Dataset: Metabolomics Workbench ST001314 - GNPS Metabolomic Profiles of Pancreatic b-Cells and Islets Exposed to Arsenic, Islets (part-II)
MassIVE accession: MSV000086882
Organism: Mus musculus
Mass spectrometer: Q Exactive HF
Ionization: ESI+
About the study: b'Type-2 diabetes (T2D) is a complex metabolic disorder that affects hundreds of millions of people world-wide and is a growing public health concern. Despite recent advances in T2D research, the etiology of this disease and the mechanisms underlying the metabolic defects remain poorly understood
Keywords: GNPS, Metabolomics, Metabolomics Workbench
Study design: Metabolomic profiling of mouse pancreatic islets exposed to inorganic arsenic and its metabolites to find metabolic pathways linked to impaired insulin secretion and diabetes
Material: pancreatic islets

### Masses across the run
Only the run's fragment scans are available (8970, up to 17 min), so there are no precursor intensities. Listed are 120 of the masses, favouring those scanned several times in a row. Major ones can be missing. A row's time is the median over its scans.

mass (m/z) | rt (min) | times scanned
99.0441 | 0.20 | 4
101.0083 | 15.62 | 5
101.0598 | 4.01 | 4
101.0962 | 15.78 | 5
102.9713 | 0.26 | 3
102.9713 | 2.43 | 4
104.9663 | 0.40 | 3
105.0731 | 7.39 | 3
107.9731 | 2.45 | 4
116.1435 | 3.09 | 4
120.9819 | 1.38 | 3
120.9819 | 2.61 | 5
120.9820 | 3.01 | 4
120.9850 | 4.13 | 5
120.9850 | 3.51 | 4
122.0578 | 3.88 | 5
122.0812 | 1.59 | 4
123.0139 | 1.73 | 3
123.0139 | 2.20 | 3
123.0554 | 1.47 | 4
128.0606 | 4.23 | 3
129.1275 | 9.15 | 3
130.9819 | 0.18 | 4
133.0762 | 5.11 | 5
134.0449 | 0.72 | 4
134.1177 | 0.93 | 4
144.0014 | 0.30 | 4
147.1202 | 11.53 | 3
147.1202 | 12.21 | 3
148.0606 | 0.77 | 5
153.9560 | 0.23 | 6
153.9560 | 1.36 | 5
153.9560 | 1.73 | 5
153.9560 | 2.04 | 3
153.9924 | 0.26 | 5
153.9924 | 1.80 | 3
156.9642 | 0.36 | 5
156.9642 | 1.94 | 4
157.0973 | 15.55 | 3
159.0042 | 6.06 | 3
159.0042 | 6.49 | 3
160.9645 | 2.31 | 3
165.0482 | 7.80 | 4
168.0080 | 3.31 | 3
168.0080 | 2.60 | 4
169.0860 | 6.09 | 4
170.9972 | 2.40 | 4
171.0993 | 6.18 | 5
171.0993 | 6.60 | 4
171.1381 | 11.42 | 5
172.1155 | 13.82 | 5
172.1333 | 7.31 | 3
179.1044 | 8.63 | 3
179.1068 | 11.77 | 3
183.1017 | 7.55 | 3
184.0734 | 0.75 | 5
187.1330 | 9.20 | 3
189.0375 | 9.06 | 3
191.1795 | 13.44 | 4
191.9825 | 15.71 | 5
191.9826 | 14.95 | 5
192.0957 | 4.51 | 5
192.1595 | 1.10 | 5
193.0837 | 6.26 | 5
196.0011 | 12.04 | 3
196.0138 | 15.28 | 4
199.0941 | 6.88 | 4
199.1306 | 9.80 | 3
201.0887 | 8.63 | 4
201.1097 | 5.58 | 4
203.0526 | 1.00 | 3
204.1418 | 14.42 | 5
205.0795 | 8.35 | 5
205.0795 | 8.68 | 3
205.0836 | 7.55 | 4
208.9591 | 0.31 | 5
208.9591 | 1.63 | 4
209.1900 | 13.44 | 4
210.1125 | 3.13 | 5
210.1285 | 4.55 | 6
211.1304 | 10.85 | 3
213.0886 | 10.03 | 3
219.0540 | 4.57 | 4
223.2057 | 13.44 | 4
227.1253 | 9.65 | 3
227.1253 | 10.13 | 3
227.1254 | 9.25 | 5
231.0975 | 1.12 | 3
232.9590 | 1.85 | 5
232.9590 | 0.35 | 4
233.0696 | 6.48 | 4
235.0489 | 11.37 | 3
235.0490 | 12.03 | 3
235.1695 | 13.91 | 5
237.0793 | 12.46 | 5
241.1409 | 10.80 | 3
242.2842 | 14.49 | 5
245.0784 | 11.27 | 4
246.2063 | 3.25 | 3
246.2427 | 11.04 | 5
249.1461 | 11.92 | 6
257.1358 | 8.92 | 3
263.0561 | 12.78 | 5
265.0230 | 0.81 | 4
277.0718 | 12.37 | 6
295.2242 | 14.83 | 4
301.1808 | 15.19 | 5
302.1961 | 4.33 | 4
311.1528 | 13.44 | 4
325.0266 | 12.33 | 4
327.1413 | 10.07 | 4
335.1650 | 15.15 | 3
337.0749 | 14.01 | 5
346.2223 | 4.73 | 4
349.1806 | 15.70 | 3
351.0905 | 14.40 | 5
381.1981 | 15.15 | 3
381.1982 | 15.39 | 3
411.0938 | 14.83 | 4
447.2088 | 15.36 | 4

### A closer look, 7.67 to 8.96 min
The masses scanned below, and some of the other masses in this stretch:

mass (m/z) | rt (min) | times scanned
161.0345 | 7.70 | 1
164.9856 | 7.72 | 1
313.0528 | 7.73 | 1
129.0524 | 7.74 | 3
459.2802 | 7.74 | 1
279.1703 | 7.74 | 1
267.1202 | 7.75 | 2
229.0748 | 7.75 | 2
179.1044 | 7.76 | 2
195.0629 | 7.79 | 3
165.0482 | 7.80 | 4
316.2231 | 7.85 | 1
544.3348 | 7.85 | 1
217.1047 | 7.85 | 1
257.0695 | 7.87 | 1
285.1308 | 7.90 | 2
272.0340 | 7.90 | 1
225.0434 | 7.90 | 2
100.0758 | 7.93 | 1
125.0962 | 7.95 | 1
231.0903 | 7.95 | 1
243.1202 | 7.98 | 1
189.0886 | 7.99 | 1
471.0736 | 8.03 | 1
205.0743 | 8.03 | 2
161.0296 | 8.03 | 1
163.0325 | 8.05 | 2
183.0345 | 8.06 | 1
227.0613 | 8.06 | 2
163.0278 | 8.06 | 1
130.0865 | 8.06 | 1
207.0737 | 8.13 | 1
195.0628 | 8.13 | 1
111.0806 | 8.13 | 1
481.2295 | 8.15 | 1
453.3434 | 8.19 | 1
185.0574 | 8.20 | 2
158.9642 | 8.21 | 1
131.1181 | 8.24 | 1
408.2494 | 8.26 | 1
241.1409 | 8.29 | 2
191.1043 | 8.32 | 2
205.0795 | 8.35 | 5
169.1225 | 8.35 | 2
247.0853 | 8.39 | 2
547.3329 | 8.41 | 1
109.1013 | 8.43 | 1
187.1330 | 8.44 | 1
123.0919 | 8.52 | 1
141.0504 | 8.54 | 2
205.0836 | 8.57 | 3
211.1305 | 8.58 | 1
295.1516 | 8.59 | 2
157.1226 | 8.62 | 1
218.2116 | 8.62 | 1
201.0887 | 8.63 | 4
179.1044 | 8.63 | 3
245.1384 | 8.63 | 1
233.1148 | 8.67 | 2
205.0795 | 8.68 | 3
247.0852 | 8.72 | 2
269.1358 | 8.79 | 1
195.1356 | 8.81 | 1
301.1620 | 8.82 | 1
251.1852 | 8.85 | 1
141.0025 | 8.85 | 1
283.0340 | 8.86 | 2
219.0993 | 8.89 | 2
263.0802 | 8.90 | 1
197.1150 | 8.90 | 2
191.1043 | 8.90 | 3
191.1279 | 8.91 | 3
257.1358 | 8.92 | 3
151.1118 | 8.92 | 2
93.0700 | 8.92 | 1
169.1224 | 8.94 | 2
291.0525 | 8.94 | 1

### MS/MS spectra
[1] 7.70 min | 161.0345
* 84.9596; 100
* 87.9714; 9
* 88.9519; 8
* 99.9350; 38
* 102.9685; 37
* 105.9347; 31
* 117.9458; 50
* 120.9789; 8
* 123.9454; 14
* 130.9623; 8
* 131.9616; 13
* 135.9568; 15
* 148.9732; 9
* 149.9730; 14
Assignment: Reads as inorganic or metal-containing ion.

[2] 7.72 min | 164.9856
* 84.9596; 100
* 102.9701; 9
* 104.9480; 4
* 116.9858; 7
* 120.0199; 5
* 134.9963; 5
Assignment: Reads as inorganic or metal-containing ion.

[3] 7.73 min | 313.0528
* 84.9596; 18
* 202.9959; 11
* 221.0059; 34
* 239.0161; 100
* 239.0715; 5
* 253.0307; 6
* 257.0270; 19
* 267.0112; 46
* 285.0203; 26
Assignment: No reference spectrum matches. Formula: undetermined. Losses from the precursor: C2H4 to 285.0203, C2H6O to 267.0112.

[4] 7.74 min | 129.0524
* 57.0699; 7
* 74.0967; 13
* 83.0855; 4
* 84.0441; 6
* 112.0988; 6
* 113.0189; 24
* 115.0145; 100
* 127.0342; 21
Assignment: Probably not a sample metabolite as such: magnesium adduct ion, MgC6H10Na+.

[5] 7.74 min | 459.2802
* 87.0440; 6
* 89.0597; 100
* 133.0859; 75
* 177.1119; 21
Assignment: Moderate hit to decaethylene glycol, OCCOCCOCCOCCOCCOCCOCCOCCOCCOCCO; C20H42O11 as [M+H]+. The formula is firmer than the structure. Compound class: Organooxygen compounds.
Fragment ions: 87.0440 = C4H7O2+; 89.0597 = C4H9O2+; 133.0859 = C6H13O3+; 177.1119 = C8H17O4+

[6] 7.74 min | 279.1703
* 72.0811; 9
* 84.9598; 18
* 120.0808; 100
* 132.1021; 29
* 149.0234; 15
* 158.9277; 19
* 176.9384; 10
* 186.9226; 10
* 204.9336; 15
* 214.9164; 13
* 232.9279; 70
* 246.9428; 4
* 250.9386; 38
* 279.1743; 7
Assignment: [M+H]+ of C15H22N2O3; a weak lead is Phenylalanylisoleucine, CCC(C)C(NC(=O)C(N)Cc1ccccc1)C(=O)O or something close to it. Much of the strong signal is not assigned to this ion.

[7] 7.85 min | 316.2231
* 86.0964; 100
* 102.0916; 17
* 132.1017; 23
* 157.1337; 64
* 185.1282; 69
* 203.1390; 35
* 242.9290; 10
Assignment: Ion C15H30N3O4+, likely [M+H]+ of C15H29N3O4; structure open.
Chance of each structure for C15H29N3O4 [M+H]+: Leu-Ala-Leu, CC(C)CC(N)C(=O)NC(C)C(=O)NC(CC(C)C)C(=O)O: 0.13; other: 0.87
Fragment ions: 86.0964 = C5H12N+; 102.0916 = C5H12NO+; 132.1017 = C6H14NO2+; 157.1337 = C8H17N2O+; 185.1282 = C9H17N2O2+; 203.1390 = C9H19N2O3+

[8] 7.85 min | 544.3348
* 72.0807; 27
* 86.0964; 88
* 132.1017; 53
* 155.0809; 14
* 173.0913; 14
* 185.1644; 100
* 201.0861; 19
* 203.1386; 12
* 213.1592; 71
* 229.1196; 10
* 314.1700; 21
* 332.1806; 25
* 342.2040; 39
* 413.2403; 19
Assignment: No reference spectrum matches. Formula: undetermined.

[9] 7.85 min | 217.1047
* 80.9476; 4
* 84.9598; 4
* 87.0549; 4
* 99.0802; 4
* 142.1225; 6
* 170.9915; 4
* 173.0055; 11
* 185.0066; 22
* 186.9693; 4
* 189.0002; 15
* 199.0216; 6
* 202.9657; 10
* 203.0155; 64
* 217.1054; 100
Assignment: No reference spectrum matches. Formula: undetermined.

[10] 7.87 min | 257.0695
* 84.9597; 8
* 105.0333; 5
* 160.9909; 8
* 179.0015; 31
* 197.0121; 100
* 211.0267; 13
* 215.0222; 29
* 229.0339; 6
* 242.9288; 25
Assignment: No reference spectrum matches. Formula: undetermined. Losses from the precursor: C3H6 to 215.0222, C2H6O to 211.0267.

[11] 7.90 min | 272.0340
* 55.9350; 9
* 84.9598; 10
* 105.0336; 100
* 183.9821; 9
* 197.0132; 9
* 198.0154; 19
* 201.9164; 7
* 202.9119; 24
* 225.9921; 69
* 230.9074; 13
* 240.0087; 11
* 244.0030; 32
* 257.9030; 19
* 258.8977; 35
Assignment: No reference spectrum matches. Formula: undetermined. Losses from the precursor: C2H4 to 244.0030, CH4O to 240.0087, C2H6O to 225.9921.

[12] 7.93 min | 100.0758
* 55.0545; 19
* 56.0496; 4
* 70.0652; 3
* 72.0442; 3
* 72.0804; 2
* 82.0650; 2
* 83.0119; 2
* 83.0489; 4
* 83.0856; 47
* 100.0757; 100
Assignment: Ion formula C5H10NO+; adduct and structure open.

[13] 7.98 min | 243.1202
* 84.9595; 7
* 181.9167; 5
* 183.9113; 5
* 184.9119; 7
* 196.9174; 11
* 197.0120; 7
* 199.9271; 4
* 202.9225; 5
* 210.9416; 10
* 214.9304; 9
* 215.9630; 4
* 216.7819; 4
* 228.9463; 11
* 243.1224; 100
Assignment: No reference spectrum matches. Formula: undetermined.

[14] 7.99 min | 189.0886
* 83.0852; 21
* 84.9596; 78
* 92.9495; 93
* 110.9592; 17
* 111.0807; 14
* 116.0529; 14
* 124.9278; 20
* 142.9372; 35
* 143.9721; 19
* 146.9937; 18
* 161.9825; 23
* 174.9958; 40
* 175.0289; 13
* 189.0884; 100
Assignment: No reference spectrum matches. Formula: undetermined.

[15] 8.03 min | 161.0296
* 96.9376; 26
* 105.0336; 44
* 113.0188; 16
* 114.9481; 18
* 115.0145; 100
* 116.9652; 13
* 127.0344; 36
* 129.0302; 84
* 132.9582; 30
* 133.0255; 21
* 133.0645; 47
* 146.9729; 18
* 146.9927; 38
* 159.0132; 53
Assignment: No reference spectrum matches. Formula: undetermined.

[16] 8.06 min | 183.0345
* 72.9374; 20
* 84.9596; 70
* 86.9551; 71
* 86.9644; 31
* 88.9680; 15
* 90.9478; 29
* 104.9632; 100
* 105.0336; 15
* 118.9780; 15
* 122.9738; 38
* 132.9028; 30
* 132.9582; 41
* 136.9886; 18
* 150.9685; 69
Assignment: Reads as inorganic or metal-containing ion.

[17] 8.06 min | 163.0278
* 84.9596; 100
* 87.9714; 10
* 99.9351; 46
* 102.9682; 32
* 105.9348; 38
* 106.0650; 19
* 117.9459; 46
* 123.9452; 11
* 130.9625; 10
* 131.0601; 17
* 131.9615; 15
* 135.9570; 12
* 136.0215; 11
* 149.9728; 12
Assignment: Reads as inorganic or metal-containing ion.

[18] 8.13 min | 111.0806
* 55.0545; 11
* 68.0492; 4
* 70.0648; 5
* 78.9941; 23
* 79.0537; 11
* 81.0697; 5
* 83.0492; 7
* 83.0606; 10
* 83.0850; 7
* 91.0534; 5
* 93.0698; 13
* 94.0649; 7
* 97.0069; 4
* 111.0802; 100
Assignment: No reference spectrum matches. Formula: undetermined. Losses from the precursor: H2O to 93.0698, CO to 83.0850, C2H4 to 83.0492, CH4O to 79.0537.

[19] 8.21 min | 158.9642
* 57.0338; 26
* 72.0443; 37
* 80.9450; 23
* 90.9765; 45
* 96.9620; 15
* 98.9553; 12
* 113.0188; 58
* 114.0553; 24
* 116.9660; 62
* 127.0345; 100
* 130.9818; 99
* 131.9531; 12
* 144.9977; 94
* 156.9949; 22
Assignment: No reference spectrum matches. Formula: undetermined. Losses from the precursor: HCN to 131.9531.

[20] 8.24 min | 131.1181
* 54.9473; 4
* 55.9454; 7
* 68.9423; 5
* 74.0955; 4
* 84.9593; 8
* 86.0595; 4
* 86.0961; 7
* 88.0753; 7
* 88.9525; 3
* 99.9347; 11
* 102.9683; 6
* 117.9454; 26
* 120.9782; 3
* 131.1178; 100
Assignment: Ion formula probably C6H15N2O+.

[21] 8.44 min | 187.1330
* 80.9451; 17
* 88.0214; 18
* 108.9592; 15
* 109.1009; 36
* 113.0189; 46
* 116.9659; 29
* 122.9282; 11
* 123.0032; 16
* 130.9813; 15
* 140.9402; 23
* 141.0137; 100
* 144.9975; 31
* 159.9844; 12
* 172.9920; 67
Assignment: Ion formula C10H19O3+; adduct and structure open. This ion alone may not settle the call. Much of the strong signal is not assigned to this ion.

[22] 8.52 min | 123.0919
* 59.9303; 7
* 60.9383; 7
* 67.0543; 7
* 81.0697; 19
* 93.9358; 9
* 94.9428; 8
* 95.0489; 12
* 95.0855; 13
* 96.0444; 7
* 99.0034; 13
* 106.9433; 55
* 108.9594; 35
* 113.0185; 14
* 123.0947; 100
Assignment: Ion formula probably C7H11N2+. This spectrum alone may not be enough to confirm it.

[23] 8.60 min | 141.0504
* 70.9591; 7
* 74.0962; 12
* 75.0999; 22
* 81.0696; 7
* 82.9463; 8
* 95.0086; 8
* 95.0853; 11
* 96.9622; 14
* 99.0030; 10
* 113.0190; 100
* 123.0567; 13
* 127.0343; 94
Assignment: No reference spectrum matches. Formula: undetermined. Losses from the precursor: C2H4 to 113.0190, C3H6 to 99.0030.

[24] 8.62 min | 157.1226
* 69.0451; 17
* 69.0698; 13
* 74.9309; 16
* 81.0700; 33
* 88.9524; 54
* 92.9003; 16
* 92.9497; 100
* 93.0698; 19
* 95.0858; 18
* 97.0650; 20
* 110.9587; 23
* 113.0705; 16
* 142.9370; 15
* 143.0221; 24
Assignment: Ion C9H17O2+, likely [M+H]+ of C9H16O2; structure open.

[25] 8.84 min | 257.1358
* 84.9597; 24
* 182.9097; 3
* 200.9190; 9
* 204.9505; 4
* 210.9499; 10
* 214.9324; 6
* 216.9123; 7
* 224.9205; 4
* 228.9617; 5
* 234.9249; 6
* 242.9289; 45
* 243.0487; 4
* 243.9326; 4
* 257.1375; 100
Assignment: Reads as inorganic or metal-containing ion.

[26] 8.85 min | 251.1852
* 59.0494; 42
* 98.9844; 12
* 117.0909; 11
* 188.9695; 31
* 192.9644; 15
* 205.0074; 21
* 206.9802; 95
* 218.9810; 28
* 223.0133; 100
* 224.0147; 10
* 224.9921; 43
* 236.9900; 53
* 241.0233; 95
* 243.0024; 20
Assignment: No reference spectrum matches. Formula: undetermined.

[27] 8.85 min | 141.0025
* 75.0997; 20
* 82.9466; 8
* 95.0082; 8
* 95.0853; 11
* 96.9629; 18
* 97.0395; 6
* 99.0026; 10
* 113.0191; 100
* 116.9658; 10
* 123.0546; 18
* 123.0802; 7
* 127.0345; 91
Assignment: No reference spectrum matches. Formula: undetermined.

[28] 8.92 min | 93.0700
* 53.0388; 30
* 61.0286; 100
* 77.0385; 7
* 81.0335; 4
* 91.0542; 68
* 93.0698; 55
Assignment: Ion formula probably C7H9+. Possibly formed in the source.

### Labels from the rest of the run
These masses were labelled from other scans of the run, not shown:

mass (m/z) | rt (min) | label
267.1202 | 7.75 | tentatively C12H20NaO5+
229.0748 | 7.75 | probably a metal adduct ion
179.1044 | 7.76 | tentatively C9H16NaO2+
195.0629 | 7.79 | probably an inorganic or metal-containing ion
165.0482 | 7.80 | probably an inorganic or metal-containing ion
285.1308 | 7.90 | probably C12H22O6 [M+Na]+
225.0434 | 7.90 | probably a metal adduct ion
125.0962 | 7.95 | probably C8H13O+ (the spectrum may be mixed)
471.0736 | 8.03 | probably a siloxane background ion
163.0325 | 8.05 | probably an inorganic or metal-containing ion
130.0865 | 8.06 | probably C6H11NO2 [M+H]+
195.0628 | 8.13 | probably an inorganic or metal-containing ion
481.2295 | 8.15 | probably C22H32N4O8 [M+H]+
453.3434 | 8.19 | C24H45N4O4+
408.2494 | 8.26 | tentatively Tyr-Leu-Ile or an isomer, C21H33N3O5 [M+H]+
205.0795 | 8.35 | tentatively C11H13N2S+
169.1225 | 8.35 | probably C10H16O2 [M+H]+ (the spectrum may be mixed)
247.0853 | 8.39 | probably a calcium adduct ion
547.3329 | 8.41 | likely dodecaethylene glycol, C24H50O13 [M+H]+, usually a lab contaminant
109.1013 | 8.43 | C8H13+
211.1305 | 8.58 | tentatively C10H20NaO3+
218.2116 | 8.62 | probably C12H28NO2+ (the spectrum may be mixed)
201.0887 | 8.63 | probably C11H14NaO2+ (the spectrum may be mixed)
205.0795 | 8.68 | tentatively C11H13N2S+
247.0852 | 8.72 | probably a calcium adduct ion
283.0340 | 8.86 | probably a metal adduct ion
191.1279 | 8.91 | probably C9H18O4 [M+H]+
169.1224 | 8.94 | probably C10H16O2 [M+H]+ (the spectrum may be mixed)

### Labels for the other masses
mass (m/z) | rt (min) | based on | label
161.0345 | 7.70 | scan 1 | probably an inorganic or metal-containing ion
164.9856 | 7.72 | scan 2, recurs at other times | probably an inorganic or metal-containing ion (perhaps background, or a peak's tail)
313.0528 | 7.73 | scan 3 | not assigned
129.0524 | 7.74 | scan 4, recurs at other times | probably a magnesium adduct ion (perhaps background, or a peak's tail)
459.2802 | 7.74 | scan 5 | tentatively decaethylene glycol or an isomer, C20H42O11 [M+H]+, usually a lab contaminant
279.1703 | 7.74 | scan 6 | tentatively Phenylalanylisoleucine or an isomer, C15H22N2O3 [M+H]+ (the spectrum may be mixed)
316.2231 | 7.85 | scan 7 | probably C15H29N3O4 [M+H]+
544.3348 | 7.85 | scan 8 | not assigned
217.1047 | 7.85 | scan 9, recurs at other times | not assigned (perhaps background, or a peak's tail)
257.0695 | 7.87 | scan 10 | not assigned
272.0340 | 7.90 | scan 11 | not assigned
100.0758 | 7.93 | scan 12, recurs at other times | probably C5H10NO+ (perhaps background, or a peak's tail)
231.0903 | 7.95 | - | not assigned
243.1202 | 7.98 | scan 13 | not assigned
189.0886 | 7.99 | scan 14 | not assigned
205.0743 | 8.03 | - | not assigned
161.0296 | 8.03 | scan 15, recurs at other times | not assigned (perhaps background, or a peak's tail)
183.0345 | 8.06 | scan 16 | probably an inorganic or metal-containing ion
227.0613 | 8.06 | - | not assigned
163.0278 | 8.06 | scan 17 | probably an inorganic or metal-containing ion
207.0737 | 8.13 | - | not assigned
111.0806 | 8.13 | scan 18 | not assigned
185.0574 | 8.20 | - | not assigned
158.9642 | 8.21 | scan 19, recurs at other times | not assigned (perhaps background, or a peak's tail)
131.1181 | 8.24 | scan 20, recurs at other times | tentatively C6H15N2O+ (perhaps background, or a peak's tail)
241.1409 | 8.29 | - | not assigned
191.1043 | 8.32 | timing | probably [M+Na]+ of the molecule that gives 169.1225 (C10H16O2)
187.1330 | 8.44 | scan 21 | probably C10H19O3+ (the spectrum may be mixed)
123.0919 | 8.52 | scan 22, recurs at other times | tentatively C7H11N2+ (perhaps background, or a peak's tail)
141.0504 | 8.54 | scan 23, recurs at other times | not assigned (perhaps background, or a peak's tail)
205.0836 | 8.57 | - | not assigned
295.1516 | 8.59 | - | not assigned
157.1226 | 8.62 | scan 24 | probably C9H16O2 [M+H]+
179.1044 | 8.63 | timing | probably [M+Na]+ of the molecule that gives 157.1226 (C9H16O2)
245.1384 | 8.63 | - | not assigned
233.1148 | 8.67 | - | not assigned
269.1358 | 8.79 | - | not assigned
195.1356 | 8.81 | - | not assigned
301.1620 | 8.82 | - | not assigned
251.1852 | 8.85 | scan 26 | not assigned
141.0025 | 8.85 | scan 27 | not assigned
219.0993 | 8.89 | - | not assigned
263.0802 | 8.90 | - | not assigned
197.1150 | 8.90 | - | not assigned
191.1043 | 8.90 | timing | probably [M+Na]+ of the molecule that gives 169.1224 (C10H16O2)
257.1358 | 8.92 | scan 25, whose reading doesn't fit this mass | not assigned
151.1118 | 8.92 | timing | probably [M+H-H2O]+ of the molecule that gives 169.1224 (C10H16O2)
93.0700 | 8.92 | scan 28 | tentatively C7H9+
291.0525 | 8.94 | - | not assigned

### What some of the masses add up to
- At 8.35 min, 2 masses probably come from one molecule, C10H16O2: 169.1225 [M+H]+ and 191.1043 [M+Na]+.
- At 8.62 min, 2 masses probably come from one molecule, C9H16O2: 157.1226 [M+H]+ and 179.1044 [M+Na]+.
- At 8.94 min, 3 masses probably come from one molecule, C10H16O2: 169.1224 [M+H]+, 191.1043 [M+Na]+ and 151.1118 [M+H-H2O]+.